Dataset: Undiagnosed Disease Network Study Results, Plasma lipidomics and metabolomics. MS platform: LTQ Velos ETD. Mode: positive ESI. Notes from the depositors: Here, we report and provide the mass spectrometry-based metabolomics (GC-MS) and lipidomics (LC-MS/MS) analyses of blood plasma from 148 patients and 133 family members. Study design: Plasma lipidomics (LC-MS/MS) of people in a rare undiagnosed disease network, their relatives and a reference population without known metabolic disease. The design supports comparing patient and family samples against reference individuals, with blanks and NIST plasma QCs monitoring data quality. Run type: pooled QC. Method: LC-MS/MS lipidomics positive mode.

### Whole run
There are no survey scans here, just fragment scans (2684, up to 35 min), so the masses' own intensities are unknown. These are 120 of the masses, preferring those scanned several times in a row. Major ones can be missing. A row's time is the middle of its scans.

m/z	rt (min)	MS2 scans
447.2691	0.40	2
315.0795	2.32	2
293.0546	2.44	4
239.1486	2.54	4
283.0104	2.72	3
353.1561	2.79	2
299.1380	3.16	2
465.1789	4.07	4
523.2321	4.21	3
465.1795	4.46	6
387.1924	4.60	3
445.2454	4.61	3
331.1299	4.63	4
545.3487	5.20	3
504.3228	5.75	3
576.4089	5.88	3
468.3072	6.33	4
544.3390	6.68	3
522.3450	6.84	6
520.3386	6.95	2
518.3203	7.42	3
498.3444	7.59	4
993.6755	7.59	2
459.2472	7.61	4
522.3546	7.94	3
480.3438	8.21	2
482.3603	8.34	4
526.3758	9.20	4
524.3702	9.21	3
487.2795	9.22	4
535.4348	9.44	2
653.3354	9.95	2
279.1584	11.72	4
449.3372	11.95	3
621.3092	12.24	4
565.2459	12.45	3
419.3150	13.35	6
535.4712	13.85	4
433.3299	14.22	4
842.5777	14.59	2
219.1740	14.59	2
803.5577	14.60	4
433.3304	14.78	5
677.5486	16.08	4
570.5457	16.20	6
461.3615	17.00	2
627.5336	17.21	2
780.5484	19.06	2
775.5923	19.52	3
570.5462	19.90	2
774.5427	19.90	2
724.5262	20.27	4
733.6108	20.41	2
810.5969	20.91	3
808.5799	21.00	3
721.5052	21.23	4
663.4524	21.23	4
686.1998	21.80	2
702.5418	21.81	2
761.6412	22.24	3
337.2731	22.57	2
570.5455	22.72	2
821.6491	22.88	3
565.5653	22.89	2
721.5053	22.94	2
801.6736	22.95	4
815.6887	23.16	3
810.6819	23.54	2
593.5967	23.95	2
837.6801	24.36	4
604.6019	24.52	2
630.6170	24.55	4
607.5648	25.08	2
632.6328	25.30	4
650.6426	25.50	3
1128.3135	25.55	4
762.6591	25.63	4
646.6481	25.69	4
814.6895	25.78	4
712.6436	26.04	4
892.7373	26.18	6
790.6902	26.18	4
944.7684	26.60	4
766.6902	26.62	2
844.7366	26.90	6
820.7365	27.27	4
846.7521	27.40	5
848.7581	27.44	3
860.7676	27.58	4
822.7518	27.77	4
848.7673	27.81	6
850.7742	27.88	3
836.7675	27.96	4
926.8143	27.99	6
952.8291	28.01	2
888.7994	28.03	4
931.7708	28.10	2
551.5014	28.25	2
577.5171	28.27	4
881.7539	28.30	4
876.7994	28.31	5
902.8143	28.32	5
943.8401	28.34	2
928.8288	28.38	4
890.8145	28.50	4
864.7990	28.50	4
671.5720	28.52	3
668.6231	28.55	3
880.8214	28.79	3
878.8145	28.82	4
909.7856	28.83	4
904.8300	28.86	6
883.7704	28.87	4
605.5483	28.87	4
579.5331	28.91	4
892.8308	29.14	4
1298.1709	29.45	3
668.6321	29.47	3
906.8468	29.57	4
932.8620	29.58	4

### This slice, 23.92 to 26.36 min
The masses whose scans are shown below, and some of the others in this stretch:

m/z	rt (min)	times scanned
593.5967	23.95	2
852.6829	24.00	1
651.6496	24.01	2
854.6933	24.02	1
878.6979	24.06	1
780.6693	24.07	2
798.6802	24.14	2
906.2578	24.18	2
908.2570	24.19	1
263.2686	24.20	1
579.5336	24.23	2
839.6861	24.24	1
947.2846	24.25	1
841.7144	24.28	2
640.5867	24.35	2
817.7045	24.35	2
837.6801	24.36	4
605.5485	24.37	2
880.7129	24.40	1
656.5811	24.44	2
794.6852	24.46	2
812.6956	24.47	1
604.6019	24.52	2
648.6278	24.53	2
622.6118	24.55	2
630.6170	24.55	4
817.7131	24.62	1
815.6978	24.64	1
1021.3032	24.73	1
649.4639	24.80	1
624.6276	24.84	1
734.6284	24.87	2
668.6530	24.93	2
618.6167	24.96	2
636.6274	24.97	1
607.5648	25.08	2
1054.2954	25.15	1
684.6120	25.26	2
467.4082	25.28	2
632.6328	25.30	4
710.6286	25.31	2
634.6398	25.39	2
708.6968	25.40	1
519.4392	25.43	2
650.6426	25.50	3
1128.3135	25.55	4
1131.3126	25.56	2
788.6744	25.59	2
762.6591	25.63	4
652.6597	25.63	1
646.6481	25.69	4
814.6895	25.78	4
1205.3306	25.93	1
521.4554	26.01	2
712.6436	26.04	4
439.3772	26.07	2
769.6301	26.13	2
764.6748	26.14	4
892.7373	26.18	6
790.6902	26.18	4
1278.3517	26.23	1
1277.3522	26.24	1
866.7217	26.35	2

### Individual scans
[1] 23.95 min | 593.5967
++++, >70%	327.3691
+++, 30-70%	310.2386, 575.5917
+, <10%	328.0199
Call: Tentative composition C38H77N2O2+. This scan alone may not settle the call. Some main peaks are unassigned, so the spectrum may be mixed.

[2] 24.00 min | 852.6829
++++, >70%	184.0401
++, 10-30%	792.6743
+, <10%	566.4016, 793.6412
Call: Ion formula C50H95NO7P+; adduct and structure open. This scan alone may not settle the call.

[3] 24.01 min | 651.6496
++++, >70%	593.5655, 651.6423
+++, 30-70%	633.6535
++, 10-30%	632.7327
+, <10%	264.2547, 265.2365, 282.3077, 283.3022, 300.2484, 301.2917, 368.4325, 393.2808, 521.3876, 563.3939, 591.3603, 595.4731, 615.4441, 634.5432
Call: Likely inorganic or metal-containing ion. This scan alone may not settle the call.

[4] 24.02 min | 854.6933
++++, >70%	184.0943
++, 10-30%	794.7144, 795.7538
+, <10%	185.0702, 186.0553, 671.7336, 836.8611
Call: Tentative composition C50H97NO7P+. This scan alone may not settle the call.

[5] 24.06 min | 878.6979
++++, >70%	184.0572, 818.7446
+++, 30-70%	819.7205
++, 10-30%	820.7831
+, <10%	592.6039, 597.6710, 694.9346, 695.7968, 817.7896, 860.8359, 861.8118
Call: Tentative composition C52H97NO7P+. This scan alone may not settle the call.

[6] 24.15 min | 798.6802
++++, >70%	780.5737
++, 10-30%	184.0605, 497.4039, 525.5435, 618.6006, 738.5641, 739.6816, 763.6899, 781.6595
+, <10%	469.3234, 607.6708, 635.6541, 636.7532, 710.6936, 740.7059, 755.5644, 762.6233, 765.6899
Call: Ion formula C47H92NO8+; adduct and structure open. This scan alone may not settle the call.

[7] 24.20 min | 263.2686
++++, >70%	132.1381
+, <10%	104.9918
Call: Tentative composition C14H35N2O2+.
Peak formulas, by exact mass:
- 132.1381 C7H18NO+ (C7H17NO lost)

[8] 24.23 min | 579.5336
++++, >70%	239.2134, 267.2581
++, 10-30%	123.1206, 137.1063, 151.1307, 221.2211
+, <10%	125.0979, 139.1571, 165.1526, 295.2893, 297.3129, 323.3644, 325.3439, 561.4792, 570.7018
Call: Ion formula C37H71O4+; adduct and structure open. This scan alone may not settle the call.

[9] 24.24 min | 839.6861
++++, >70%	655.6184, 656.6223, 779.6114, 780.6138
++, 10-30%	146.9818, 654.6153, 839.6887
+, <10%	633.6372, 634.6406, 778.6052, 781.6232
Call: Tentative composition C47H95N2NaO6P+. What was isolated is the M+2 isotope of that ion.

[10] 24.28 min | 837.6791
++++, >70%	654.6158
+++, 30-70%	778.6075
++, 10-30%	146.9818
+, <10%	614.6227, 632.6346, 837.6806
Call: Likely the lipid SM 42:1;O2 (C47H95N2O6P, [M+Na]+).
Peak formulas, by exact mass:
- 837.6806 C47H95N2NaO6P+ (precursor)
- 778.6075 C44H86NNaO6P+ (C3H9N lost)
- 146.9818 C2H5NaO4P+

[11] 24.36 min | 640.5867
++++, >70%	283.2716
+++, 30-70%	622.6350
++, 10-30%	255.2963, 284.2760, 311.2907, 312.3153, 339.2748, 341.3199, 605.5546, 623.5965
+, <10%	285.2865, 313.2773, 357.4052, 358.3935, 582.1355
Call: Tentative composition C39H78NO5+. Some main peaks are unassigned, so the spectrum may be mixed.

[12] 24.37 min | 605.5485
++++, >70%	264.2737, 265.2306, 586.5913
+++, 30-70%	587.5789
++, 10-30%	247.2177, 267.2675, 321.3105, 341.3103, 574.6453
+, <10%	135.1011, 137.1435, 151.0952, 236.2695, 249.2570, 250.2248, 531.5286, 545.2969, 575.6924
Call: Tentative composition C39H73O4+. Some main peaks are unassigned, so the spectrum may be mixed.

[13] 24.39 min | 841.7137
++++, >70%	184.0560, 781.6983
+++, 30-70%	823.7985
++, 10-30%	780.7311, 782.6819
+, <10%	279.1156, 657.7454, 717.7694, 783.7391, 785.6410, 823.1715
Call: Tentative composition C49H98N2O6P+. This scan alone may not settle the call.

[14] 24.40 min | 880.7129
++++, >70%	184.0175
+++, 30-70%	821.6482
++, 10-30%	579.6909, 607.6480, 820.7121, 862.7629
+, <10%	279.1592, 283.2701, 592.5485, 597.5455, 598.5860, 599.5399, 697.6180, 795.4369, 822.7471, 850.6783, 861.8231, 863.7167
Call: Tentative composition C52H99NO7P+. This scan alone may not settle the call.

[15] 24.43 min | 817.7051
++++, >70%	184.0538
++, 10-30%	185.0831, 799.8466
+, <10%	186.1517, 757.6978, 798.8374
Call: Tentative composition C47H96N2O6P+. What was isolated is the M+2 isotope of that ion.

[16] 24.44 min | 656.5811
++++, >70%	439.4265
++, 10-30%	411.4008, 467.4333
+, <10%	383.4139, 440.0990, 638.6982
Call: Ion formula C39H78NO6+; adduct and structure open. This scan alone may not settle the call.

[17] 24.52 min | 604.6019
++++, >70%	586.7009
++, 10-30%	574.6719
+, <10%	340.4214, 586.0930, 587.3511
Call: Ion formula C40H78NO2+; adduct and structure open. This scan alone may not settle the call. Some main peaks are unassigned, so the spectrum may be mixed.

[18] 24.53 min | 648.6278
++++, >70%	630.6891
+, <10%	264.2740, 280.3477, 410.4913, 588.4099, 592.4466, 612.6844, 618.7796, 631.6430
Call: Likely inorganic or metal-containing ion.

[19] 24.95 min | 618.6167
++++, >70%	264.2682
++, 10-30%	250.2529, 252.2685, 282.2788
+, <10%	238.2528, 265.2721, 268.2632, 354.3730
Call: Ion formula C41H80NO2+; adduct and structure open. Likely class: Sphingolipids.
Peak formulas, by exact mass:
- 282.2788 C18H36NO+
- 264.2682 C18H34N+
- 252.2685 C17H34N+
- 250.2529 C17H32N+

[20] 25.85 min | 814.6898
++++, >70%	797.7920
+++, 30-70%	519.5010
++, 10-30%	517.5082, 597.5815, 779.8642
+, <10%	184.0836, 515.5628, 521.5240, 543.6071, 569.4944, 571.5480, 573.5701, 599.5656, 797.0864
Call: Ion formula C51H92NO6+; adduct and structure open. This scan alone may not settle the call. Some main peaks are unassigned, so the spectrum may be mixed.

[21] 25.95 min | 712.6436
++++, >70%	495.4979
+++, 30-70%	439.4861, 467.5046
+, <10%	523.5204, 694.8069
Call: Tentative composition C43H86NO6+. This scan alone may not settle the call.
Peak formulas, by exact mass:
- 439.4861 C30H63O+

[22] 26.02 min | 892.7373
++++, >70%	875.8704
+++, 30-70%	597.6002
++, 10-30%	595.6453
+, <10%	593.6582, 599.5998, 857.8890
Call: Ion formula C57H98NO6+; adduct and structure open. This scan alone may not settle the call. Some main peaks are unassigned, so the spectrum may be mixed.

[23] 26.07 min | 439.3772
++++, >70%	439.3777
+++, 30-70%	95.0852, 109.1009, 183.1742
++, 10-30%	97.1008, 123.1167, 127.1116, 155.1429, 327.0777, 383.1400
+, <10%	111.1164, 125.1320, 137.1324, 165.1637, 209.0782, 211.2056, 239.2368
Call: Tentative composition C27H51O4+.
Peak formulas, by exact mass:
- 439.3777 C27H51O4+ (precursor)
- 239.2368 C16H31O+
- 211.2056 C14H27O+
- 183.1742 C12H23O+
- 165.1637 C12H21+
- 155.1429 C10H19O+
- 137.1324 C10H17+
- 127.1116 C8H15O+
- 123.1167 C9H15+
- 111.1164 C8H15+
- 109.1009 C8H13+
- 97.1008 C7H13+
- 95.0852 C7H11+

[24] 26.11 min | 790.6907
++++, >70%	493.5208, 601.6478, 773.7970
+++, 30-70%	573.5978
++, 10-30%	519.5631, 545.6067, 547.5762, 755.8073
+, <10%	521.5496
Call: Ion formula C49H92NO6+; adduct and structure open. This scan alone may not settle the call.

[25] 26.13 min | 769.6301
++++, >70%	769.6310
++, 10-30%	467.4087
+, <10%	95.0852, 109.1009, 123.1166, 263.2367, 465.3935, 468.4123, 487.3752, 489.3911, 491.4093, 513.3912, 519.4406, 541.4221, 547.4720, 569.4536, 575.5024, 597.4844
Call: Likely formula C47H86O6 ([M+Na]+, ion C47H86NaO6+). Likely class: Glycerolipids.
Peak formulas, by exact mass:
- 769.6310 C47H86NaO6+ (precursor)
- 597.4844 C37H66NaO4+ (C10H20O2 lost)
- 569.4536 C35H62NaO4+
- 547.4720 C35H63O4+
- 541.4221 C33H58NaO4+
- 519.4406 C33H59O4+
- 513.3912 C31H54NaO4+
- 491.4093 C31H55O4+
- 467.4087 C29H55O4+
- 465.3935 C29H53O4+
- 263.2367 C18H31O+
- 123.1166 C9H15+
- 109.1009 C8H13+
- 95.0852 C7H11+

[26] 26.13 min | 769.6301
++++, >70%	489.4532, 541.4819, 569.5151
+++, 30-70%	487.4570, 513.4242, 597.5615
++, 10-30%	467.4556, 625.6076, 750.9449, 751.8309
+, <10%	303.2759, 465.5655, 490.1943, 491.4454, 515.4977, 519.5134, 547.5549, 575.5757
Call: Ion formula C47H86NaO6+; adduct and structure open. This scan alone may not settle the call.

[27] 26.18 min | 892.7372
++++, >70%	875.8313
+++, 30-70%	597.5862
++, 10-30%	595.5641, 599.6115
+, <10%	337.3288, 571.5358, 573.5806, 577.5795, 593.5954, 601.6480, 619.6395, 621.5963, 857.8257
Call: Tentative composition C57H98NO6+.

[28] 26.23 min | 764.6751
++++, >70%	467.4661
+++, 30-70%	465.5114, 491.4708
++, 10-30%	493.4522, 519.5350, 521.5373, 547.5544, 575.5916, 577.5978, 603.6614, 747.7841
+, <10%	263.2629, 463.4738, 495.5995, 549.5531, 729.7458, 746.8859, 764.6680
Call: Elutes with scan 25, and the two masses fit one molecule, C47H86O6, as [M+Na]+ there and [M+NH4]+ here. The ion is then C47H90NO6+.

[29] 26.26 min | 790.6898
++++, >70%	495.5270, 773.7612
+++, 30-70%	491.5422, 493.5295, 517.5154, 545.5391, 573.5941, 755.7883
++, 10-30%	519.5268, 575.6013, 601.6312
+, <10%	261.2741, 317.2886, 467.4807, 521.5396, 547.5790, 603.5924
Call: Tentative composition C49H92NO6+.

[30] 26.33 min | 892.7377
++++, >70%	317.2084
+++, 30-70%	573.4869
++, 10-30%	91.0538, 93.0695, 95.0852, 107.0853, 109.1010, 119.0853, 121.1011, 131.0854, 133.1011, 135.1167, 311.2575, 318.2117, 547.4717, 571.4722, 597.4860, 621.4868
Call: Ion formula C57H98NO6+; adduct and structure open. Likely class: Glycerolipids.
Peak formulas, by exact mass:
- 621.4868 C41H65O4+
- 597.4860 C39H65O4+
- 573.4869 C37H65O4+
- 571.4722 C37H63O4+
- 547.4717 C35H63O4+
- 311.2575 C19H35O3+
- 135.1167 C10H15+
- 133.1011 C10H13+
- 131.0854 C10H11+
- 121.1011 C9H13+
- 119.0853 C9H11+
- 109.1010 C8H13+
- 107.0853 C8H11+
- 95.0852 C7H11+
- 93.0695 C7H9+
- 91.0538 C7H7+

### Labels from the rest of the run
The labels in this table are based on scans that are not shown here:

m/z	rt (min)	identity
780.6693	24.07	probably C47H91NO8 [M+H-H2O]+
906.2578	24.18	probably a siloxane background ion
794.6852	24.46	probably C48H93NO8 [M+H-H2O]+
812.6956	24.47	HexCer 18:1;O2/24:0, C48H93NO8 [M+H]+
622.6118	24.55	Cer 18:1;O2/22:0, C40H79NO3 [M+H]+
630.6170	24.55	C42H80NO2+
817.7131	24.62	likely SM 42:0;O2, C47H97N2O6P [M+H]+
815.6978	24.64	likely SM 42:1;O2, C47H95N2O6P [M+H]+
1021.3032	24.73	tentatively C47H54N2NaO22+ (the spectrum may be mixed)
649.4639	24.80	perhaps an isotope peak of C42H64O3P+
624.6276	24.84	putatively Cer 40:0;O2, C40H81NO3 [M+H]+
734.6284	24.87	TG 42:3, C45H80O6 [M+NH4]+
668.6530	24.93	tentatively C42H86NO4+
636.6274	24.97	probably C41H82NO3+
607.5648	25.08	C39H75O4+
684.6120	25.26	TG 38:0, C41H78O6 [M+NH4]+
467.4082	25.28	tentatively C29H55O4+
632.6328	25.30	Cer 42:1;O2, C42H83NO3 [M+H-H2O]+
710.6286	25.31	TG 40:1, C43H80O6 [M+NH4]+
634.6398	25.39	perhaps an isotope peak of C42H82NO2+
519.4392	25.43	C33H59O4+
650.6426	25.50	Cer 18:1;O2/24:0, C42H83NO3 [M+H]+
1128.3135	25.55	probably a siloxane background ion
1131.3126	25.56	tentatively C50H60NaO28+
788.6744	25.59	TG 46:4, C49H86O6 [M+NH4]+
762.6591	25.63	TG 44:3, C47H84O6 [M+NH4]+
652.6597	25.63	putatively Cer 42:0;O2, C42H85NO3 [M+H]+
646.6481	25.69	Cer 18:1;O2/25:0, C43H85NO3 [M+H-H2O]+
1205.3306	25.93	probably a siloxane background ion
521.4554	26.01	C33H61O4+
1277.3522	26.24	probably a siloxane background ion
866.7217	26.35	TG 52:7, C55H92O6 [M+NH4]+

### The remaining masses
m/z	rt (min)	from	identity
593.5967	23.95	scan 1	tentatively C38H77N2O2+ (the spectrum may be mixed)
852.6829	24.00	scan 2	probably C50H95NO7P+
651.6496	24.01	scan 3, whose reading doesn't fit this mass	unassigned
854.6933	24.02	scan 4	tentatively C50H97NO7P+
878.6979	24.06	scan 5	tentatively C52H97NO7P+
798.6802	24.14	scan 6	probably C47H92NO8+
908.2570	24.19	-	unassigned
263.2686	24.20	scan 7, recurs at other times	tentatively C14H35N2O2+ (perhaps background, or a peak's tail)
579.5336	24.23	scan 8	probably C37H71O4+
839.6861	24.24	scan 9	perhaps an isotope peak of C47H95N2NaO6P+
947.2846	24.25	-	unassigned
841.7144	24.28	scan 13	tentatively C49H98N2O6P+
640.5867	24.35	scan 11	tentatively C39H78NO5+ (the spectrum may be mixed)
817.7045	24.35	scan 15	perhaps an isotope peak of C47H96N2O6P+
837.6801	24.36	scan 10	likely SM 42:1;O2, C47H95N2O6P [M+Na]+
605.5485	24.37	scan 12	tentatively C39H73O4+ (the spectrum may be mixed)
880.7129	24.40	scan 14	tentatively C52H99NO7P+
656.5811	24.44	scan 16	probably C39H78NO6+
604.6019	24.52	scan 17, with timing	probably [M+H-H2O]+ of the molecule that gives 622.6118 (Cer 18:1;O2/22:0)
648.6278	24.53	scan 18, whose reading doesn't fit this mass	unassigned
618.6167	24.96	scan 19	C41H80NO2+
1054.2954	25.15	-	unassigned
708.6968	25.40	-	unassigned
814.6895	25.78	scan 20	probably C51H92NO6+ (the spectrum may be mixed)
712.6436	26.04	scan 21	tentatively C43H86NO6+
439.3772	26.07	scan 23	tentatively C27H51O4+
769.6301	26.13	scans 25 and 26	probably C47H86O6 [M+Na]+
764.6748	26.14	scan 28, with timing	probably [M+NH4]+ of the molecule that gives 769.6301 (C47H86O6)
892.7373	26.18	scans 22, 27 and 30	probably C57H98NO6+ (the spectrum may be mixed)
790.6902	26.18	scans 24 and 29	probably C49H92NO6+
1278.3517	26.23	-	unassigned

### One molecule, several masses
- At 24.55 min, 2 masses probably come from one molecule, Cer 18:1;O2/22:0 (C40H79NO3): 622.6118 [M+H]+ and 604.6019 [M+H-H2O]+.
- At 26.13 min, 2 masses probably come from one molecule, C47H86O6: 769.6301 [M+Na]+ and 764.6748 [M+NH4]+.